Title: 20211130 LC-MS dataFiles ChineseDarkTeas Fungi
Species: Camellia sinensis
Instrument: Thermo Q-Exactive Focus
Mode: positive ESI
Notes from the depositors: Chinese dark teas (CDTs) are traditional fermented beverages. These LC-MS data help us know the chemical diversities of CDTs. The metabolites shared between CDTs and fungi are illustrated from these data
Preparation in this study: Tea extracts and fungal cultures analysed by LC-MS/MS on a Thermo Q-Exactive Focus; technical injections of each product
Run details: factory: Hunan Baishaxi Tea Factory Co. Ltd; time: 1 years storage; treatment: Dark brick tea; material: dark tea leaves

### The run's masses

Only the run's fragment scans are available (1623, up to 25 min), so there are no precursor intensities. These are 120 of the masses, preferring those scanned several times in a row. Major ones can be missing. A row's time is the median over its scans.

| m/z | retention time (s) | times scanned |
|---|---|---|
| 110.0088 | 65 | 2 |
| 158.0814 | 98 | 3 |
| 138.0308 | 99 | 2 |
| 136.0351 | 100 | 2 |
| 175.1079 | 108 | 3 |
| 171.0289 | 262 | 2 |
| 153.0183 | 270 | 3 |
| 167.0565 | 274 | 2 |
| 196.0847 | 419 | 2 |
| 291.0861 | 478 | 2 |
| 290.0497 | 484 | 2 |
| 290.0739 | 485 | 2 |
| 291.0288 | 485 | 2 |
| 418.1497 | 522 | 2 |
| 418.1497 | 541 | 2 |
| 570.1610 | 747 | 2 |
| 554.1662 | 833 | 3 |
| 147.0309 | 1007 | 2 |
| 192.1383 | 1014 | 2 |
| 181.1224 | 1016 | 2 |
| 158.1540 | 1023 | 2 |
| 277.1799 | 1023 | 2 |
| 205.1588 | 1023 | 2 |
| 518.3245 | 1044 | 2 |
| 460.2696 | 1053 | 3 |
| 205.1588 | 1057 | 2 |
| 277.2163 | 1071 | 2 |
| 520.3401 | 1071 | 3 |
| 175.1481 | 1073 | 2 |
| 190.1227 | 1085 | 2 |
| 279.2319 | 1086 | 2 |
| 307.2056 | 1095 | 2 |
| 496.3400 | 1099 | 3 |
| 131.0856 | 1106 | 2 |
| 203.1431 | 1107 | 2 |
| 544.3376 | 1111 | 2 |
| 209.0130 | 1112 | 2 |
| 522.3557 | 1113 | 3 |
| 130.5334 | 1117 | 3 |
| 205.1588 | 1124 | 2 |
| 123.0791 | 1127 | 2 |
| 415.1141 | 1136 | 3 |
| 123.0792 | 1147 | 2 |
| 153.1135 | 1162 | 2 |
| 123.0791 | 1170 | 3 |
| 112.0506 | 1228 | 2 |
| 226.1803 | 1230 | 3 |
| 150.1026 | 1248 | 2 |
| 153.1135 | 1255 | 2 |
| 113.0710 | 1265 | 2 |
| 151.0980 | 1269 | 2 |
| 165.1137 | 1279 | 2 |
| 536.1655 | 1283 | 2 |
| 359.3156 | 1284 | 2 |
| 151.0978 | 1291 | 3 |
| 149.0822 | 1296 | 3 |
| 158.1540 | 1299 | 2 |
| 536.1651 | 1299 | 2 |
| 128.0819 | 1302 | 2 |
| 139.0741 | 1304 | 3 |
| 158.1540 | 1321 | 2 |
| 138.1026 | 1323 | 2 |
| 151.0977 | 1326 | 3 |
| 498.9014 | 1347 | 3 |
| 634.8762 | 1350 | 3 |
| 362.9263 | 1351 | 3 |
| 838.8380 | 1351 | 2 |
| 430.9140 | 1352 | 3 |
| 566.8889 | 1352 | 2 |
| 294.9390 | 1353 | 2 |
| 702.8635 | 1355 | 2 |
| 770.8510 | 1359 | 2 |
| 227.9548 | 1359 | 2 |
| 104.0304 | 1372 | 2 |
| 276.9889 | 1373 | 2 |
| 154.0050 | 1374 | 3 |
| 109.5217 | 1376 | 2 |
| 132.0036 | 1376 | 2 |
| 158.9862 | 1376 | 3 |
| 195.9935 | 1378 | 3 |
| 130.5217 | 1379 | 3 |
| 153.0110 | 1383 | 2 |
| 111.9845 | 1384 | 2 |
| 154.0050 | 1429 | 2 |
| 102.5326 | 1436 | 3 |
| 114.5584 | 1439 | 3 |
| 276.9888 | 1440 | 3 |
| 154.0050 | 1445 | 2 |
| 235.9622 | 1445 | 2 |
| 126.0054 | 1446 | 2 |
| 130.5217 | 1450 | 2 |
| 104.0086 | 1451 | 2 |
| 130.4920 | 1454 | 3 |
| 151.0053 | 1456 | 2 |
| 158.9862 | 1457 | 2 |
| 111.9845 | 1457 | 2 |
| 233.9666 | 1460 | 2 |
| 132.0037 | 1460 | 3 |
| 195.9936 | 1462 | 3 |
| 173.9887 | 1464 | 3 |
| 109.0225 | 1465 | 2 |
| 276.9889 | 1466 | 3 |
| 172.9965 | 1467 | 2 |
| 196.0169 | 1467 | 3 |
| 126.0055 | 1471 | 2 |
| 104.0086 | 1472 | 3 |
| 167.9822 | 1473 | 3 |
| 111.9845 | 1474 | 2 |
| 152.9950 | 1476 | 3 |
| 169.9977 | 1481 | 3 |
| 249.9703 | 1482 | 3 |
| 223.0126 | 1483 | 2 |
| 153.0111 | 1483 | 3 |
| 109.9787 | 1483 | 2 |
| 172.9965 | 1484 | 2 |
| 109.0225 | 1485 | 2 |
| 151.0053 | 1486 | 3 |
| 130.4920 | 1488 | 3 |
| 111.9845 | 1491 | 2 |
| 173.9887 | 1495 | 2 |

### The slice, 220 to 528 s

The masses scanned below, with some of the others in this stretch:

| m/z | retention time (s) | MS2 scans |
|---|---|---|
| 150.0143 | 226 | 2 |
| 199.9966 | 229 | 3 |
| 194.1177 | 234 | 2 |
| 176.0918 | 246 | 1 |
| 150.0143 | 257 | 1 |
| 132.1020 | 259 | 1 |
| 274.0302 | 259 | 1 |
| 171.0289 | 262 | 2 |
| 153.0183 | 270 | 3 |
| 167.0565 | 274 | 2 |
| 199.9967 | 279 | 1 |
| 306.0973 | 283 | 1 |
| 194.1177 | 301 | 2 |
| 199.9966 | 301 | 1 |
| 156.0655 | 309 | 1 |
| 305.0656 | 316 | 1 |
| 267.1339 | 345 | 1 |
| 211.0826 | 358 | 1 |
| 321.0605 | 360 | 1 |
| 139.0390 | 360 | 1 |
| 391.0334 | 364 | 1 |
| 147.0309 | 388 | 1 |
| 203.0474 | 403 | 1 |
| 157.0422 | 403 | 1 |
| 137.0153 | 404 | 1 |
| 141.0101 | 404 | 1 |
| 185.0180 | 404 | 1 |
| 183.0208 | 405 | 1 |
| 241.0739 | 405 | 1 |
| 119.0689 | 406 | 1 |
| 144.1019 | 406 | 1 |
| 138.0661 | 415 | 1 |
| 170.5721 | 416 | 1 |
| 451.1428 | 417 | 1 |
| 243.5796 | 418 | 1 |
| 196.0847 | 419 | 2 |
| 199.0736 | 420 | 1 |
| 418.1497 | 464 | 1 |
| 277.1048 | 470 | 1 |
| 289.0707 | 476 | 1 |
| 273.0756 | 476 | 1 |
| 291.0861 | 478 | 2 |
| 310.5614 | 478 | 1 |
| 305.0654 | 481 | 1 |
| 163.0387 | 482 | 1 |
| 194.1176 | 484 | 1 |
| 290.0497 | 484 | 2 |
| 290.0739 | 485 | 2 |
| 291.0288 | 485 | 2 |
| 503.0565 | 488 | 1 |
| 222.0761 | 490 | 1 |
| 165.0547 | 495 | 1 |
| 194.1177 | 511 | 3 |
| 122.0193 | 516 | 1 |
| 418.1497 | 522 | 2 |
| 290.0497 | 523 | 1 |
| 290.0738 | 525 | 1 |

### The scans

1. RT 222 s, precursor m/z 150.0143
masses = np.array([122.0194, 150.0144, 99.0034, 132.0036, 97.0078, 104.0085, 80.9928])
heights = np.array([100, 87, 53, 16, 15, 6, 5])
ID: Losses from the precursor: H2O to 132.0036, CO to 122.0194.

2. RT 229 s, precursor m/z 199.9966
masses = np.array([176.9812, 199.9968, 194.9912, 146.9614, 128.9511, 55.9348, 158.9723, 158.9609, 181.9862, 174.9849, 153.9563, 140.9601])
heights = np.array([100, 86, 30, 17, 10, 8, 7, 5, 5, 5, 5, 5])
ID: Likely inorganic or metal-containing ion. (p = 0.80)

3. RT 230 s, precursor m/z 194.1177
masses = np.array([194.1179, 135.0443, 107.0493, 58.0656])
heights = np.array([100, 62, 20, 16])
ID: Ion C11H16NO2+, likely [M]+ of C11H16NO2; structure open. (p = 0.87).
Candidates for C11H16NO2 [M]+, with the chance of each:
- (4-carboxyphenyl)methyl-trimethylazanium, C[N+](C)(C)Cc1ccc(C(=O)O)cc1 (0.52)
- (3-carboxyphenyl)methyl-trimethylazanium, C[N+](C)(C)Cc1cccc(C(=O)O)c1 (0.06)
- not listed (0.42)
Fragment ions:
- 58.0656: C3H8N+ loss of C8H8O2
- 107.0493: C7H7O+ loss of C4H9NO
- 135.0443: C8H7O2+ loss of C3H9N
- 194.1179: precursor

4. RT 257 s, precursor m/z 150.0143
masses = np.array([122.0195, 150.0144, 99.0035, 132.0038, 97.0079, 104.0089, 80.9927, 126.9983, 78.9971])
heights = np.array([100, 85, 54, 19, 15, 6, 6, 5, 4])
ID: Losses from the precursor: H2O to 132.0038, CO to 122.0195.

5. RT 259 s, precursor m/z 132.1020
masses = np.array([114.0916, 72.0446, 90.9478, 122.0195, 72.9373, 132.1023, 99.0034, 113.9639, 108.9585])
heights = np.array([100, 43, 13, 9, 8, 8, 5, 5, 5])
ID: [M+H]+ of C6H13NO2; a weak lead is 4-hydroxy-N,N-dimethylbutanamide, CN(C)C(=O)CCCO or something close to it. (p = 0.55).
Fragment ions:
- 72.0446: C3H6NO+ loss of C3H8O
- 114.0916: C6H12NO+ loss of H2O
- 132.1023: precursor

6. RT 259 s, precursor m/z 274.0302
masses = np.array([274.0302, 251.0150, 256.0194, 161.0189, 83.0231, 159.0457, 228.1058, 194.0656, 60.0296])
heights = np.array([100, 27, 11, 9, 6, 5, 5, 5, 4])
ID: Likely metal adduct ion. (p = 0.51)

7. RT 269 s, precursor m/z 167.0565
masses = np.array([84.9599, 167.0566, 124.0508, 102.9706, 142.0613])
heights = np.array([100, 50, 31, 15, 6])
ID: Ion C6H7N4O2+, likely [M+H]+ of C6H6N4O2; structure open. Much of the strong signal is not assigned to this ion.

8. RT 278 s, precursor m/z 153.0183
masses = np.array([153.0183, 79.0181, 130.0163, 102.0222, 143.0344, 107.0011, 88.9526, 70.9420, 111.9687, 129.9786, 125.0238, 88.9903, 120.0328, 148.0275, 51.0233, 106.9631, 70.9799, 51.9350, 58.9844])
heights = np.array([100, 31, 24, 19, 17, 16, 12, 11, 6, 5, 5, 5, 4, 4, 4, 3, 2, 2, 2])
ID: [M+H-H2O]+ of C7H6O5; best candidate, uncertain: Gallic acid, O=C(O)c1cc(O)c(O)c(O)c1.

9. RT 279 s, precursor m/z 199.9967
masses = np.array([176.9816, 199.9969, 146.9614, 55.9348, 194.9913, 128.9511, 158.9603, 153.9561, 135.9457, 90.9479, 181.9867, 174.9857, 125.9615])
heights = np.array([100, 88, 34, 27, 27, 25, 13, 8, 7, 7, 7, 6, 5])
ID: Likely inorganic or metal-containing ion. (p = 0.80)

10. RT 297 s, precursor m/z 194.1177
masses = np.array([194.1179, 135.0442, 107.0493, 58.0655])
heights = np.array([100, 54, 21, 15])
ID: Ion C11H16NO2+, likely [M]+ of C11H16NO2; structure open. (p = 0.87).
Candidates for C11H16NO2 [M]+, with the chance of each:
- (4-carboxyphenyl)methyl-trimethylazanium, C[N+](C)(C)Cc1ccc(C(=O)O)cc1 (0.52)
- (3-carboxyphenyl)methyl-trimethylazanium, C[N+](C)(C)Cc1cccc(C(=O)O)c1 (0.06)
- not listed (0.42)
Fragment ions:
- 58.0655: C3H8N+ loss of C8H8O2
- 107.0493: C7H7O+ loss of C4H9NO
- 135.0442: C8H7O2+ loss of C3H9N
- 194.1179: precursor

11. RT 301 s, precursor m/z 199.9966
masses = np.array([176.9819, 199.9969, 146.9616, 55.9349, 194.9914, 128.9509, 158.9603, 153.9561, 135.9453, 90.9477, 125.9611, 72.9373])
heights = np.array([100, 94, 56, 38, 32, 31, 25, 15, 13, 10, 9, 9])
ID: Likely inorganic or metal-containing ion. (p = 0.80)

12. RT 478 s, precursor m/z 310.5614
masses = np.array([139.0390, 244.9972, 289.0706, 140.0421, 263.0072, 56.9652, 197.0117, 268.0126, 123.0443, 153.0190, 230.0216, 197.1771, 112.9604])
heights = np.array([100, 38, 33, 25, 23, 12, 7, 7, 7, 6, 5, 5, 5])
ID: Unassigned.

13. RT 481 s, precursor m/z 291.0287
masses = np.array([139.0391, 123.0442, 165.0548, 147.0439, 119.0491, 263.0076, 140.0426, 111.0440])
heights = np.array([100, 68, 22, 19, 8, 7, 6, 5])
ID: Small ions: 139.0391 C7H7O3+, 123.0442 C7H7O2+, 111.0440 C6H7O2+. Candidate ion formulas, none certain: C9H11N2O7S+ 0.11.

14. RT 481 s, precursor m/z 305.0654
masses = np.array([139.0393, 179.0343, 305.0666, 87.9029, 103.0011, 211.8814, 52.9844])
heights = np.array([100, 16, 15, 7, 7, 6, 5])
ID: Best ion formula, uncertain: C15H13O7+. (p = 0.72).
Candidates for C15H12O7 [M+H]+, with the chance of each:
- 2-(3,4,5-trihydroxyphenyl)-2H-chromene-3,5,7-triol, OC1=Cc2c(O)cc(O)cc2OC1c1cc(O)c(O)c(O)c1 (0.11)
- not listed (0.89)
Fragment ions:
- 139.0393: C7H7O3+ loss of C8H6O4
- 179.0343: C9H7O4+ loss of C6H6O3
- 305.0666: precursor

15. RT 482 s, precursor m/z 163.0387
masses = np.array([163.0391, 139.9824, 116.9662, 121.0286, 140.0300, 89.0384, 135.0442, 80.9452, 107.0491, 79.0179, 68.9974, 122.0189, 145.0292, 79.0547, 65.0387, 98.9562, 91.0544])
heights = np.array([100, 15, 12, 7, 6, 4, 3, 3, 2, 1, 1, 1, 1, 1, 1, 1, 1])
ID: Losses from the precursor: CO to 135.0442, C2H2O to 121.0286, C2H2O3 to 89.0384. Small ions: 107.0491 C7H7O+, 91.0544 C7H7+, 89.0384 C7H5+, 79.0547 C6H7+, 79.0179 C5H3O+, 65.0387 C5H5+.

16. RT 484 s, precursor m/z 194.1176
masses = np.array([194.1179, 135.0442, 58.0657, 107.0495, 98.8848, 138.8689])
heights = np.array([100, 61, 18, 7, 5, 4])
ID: Ion C11H16NO2+, likely [M]+ of C11H16NO2; structure open. (p = 0.88).
Candidates for C11H16NO2 [M]+, with the chance of each:
- (4-carboxyphenyl)methyl-trimethylazanium, C[N+](C)(C)Cc1ccc(C(=O)O)cc1 (0.52)
- (3-carboxyphenyl)methyl-trimethylazanium, C[N+](C)(C)Cc1cccc(C(=O)O)c1 (0.06)
- not listed (0.42)
Fragment ions:
- 58.0657: C3H8N+ loss of C8H8O2
- 107.0495: C7H7O+ loss of C4H9NO
- 135.0442: C8H7O2+ loss of C3H9N
- 194.1179: precursor

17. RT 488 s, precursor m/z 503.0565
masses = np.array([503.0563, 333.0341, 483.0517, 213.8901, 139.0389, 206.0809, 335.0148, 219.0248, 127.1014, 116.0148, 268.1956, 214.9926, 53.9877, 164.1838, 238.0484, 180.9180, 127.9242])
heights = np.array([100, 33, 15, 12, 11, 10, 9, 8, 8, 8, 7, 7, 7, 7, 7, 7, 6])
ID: Losses from the precursor: HF to 483.0517. Small ions: 139.0389 C7H7O3+.

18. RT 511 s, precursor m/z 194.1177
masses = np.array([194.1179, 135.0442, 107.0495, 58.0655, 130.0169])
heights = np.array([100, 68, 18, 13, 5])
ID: Ion C11H16NO2+, likely [M]+ of C11H16NO2; structure open. (p = 0.87).
Candidates for C11H16NO2 [M]+, with the chance of each:
- (4-carboxyphenyl)methyl-trimethylazanium, C[N+](C)(C)Cc1ccc(C(=O)O)cc1 (0.52)
- (3-carboxyphenyl)methyl-trimethylazanium, C[N+](C)(C)Cc1cccc(C(=O)O)c1 (0.06)
- not listed (0.42)
Fragment ions:
- 58.0655: C3H8N+ loss of C8H8O2
- 107.0495: C7H7O+ loss of C4H9NO
- 135.0442: C8H7O2+ loss of C3H9N
- 194.1179: precursor

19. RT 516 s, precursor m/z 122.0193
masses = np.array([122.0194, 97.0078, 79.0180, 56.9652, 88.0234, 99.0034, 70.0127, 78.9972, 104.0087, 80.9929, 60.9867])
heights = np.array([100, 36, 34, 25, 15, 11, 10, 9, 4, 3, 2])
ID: Losses from the precursor: H2O to 104.0087.

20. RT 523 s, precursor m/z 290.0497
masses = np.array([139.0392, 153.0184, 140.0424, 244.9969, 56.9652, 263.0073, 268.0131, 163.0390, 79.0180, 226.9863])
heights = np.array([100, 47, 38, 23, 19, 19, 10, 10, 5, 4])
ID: Small ions: 139.0392 C7H7O3+, 79.0180 C5H3O+.

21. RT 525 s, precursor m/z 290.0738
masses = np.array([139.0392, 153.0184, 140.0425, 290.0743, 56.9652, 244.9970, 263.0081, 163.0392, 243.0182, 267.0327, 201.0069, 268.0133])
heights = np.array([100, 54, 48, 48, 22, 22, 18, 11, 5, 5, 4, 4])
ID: Ion C15H13O6+, likely [M+H]+ of C15H12O6; structure open. What was isolated is the M+1 isotope of that ion. (p = 0.93)

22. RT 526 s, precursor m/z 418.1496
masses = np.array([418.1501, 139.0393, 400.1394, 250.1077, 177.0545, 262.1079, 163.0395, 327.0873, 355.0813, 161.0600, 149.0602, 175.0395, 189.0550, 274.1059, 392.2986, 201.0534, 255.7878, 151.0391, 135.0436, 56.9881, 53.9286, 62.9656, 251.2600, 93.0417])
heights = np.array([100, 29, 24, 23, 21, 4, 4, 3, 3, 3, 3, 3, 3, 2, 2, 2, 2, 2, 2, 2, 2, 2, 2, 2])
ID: Likely CCN1C(=O)CCC1c1c(O)cc(O)c2c1OC(c1cc(O)c(O)c(O)c1)C(O)C2 or a close isomer (C21H23NO8, [M+H]+). (p = 0.88). Class: Flavonoids.
Candidates for C21H23NO8 [M+H]+, with the chance of each:
- CCN1C(=O)CCC1c1c(O)cc(O)c2c1OC(c1cc(O)c(O)c(O)c1)C(O)C2 (0.36)
- not listed (0.64)
Fragment ions:
- 135.0436: C8H7O2+
- 139.0393: C7H7O3+
- 149.0602: C9H9O2+
- 151.0391: C8H7O3+
- 161.0600: C10H9O2+
- 163.0395: C9H7O3+
- 175.0395: C10H7O3+
- 177.0545: C10H9O3+
- 189.0550: C11H9O3+
- 250.1077: C13H16NO4+ loss of C8H8O4
- 262.1079: C14H16NO4+ loss of C7H8O4
- 327.0873: C18H15O6+ loss of C3H9NO2
- 355.0813: C19H15O7+
- 400.1394: C21H22NO7+ loss of H2O
- 418.1501: precursor

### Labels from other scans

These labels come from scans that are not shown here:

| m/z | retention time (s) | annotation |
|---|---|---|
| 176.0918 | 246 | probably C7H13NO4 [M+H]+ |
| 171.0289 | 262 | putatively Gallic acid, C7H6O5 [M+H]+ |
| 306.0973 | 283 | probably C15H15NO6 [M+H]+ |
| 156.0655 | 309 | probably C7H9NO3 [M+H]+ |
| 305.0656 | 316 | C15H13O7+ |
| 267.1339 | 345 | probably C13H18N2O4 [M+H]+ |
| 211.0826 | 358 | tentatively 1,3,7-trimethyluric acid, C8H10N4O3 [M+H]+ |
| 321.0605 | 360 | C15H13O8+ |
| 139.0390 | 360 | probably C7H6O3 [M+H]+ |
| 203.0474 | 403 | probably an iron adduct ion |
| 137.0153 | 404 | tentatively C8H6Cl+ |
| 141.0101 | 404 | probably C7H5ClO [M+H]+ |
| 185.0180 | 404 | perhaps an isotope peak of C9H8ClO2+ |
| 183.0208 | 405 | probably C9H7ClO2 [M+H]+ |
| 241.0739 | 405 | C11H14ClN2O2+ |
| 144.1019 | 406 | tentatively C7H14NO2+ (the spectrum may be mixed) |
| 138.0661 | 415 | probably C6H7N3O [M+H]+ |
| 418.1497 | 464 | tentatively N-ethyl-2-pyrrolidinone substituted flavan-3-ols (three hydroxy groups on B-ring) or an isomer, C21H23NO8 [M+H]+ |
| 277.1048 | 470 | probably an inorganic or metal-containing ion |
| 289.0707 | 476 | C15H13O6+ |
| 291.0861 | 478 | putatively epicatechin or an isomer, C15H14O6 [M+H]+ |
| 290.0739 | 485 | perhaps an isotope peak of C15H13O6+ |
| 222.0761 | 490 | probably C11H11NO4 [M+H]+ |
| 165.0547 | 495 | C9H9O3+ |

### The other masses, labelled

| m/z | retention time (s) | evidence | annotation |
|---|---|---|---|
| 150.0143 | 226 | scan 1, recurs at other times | unlabelled (perhaps background, or a peak's tail) |
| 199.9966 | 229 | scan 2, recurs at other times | probably an inorganic or metal-containing ion (perhaps background, or a peak's tail) |
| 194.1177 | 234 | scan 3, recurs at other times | probably C11H16NO2 [M]+ (perhaps background, or a peak's tail) |
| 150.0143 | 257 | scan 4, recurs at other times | unlabelled (perhaps background, or a peak's tail) |
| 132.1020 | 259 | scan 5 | tentatively 4-hydroxy-N,N-dimethylbutanamide or an isomer, C6H13NO2 [M+H]+ |
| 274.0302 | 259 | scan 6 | probably a metal adduct ion |
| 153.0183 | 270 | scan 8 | tentatively Gallic acid, C7H6O5 [M+H-H2O]+ |
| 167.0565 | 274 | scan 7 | probably C6H6N4O2 [M+H]+ (the spectrum may be mixed) |
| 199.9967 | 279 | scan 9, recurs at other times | probably an inorganic or metal-containing ion (perhaps background, or a peak's tail) |
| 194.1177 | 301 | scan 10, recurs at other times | probably C11H16NO2 [M]+ (perhaps background, or a peak's tail) |
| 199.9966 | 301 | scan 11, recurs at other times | probably an inorganic or metal-containing ion (perhaps background, or a peak's tail) |
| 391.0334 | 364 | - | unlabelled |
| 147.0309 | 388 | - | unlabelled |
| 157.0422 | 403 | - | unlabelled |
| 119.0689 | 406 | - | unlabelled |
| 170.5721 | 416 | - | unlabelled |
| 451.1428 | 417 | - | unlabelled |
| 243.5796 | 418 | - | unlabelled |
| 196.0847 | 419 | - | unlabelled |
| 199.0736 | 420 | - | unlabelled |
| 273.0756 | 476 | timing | probably [M+H-H2O]+ of the molecule that gives 291.0861 (putatively epicatechin or an isomer) |
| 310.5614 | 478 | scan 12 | unlabelled |
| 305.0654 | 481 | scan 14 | tentatively C15H13O7+ |
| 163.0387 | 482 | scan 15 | unlabelled |
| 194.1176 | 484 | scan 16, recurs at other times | probably C11H16NO2 [M]+ (perhaps background, or a peak's tail) |
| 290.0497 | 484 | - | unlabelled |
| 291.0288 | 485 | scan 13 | unlabelled |
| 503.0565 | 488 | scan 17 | unlabelled |
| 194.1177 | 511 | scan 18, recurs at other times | probably C11H16NO2 [M]+ (perhaps background, or a peak's tail) |
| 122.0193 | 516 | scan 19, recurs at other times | unlabelled (perhaps background, or a peak's tail) |
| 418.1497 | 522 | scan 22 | likely CCN1C(=O)CCC1c1c(O)cc(O)c2c1OC(c1cc(O)c(O)c(O)c1)C(O)C2 or an isomer, C21H23NO8 [M+H]+ |
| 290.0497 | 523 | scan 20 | unlabelled |
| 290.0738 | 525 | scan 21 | perhaps an isotope peak of C15H13O6+ |

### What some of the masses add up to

- At 478 s, 2 masses probably come from one molecule, putatively epicatechin or an isomer (C15H14O6): 291.0861 [M+H]+ and 273.0756 [M+H-H2O]+.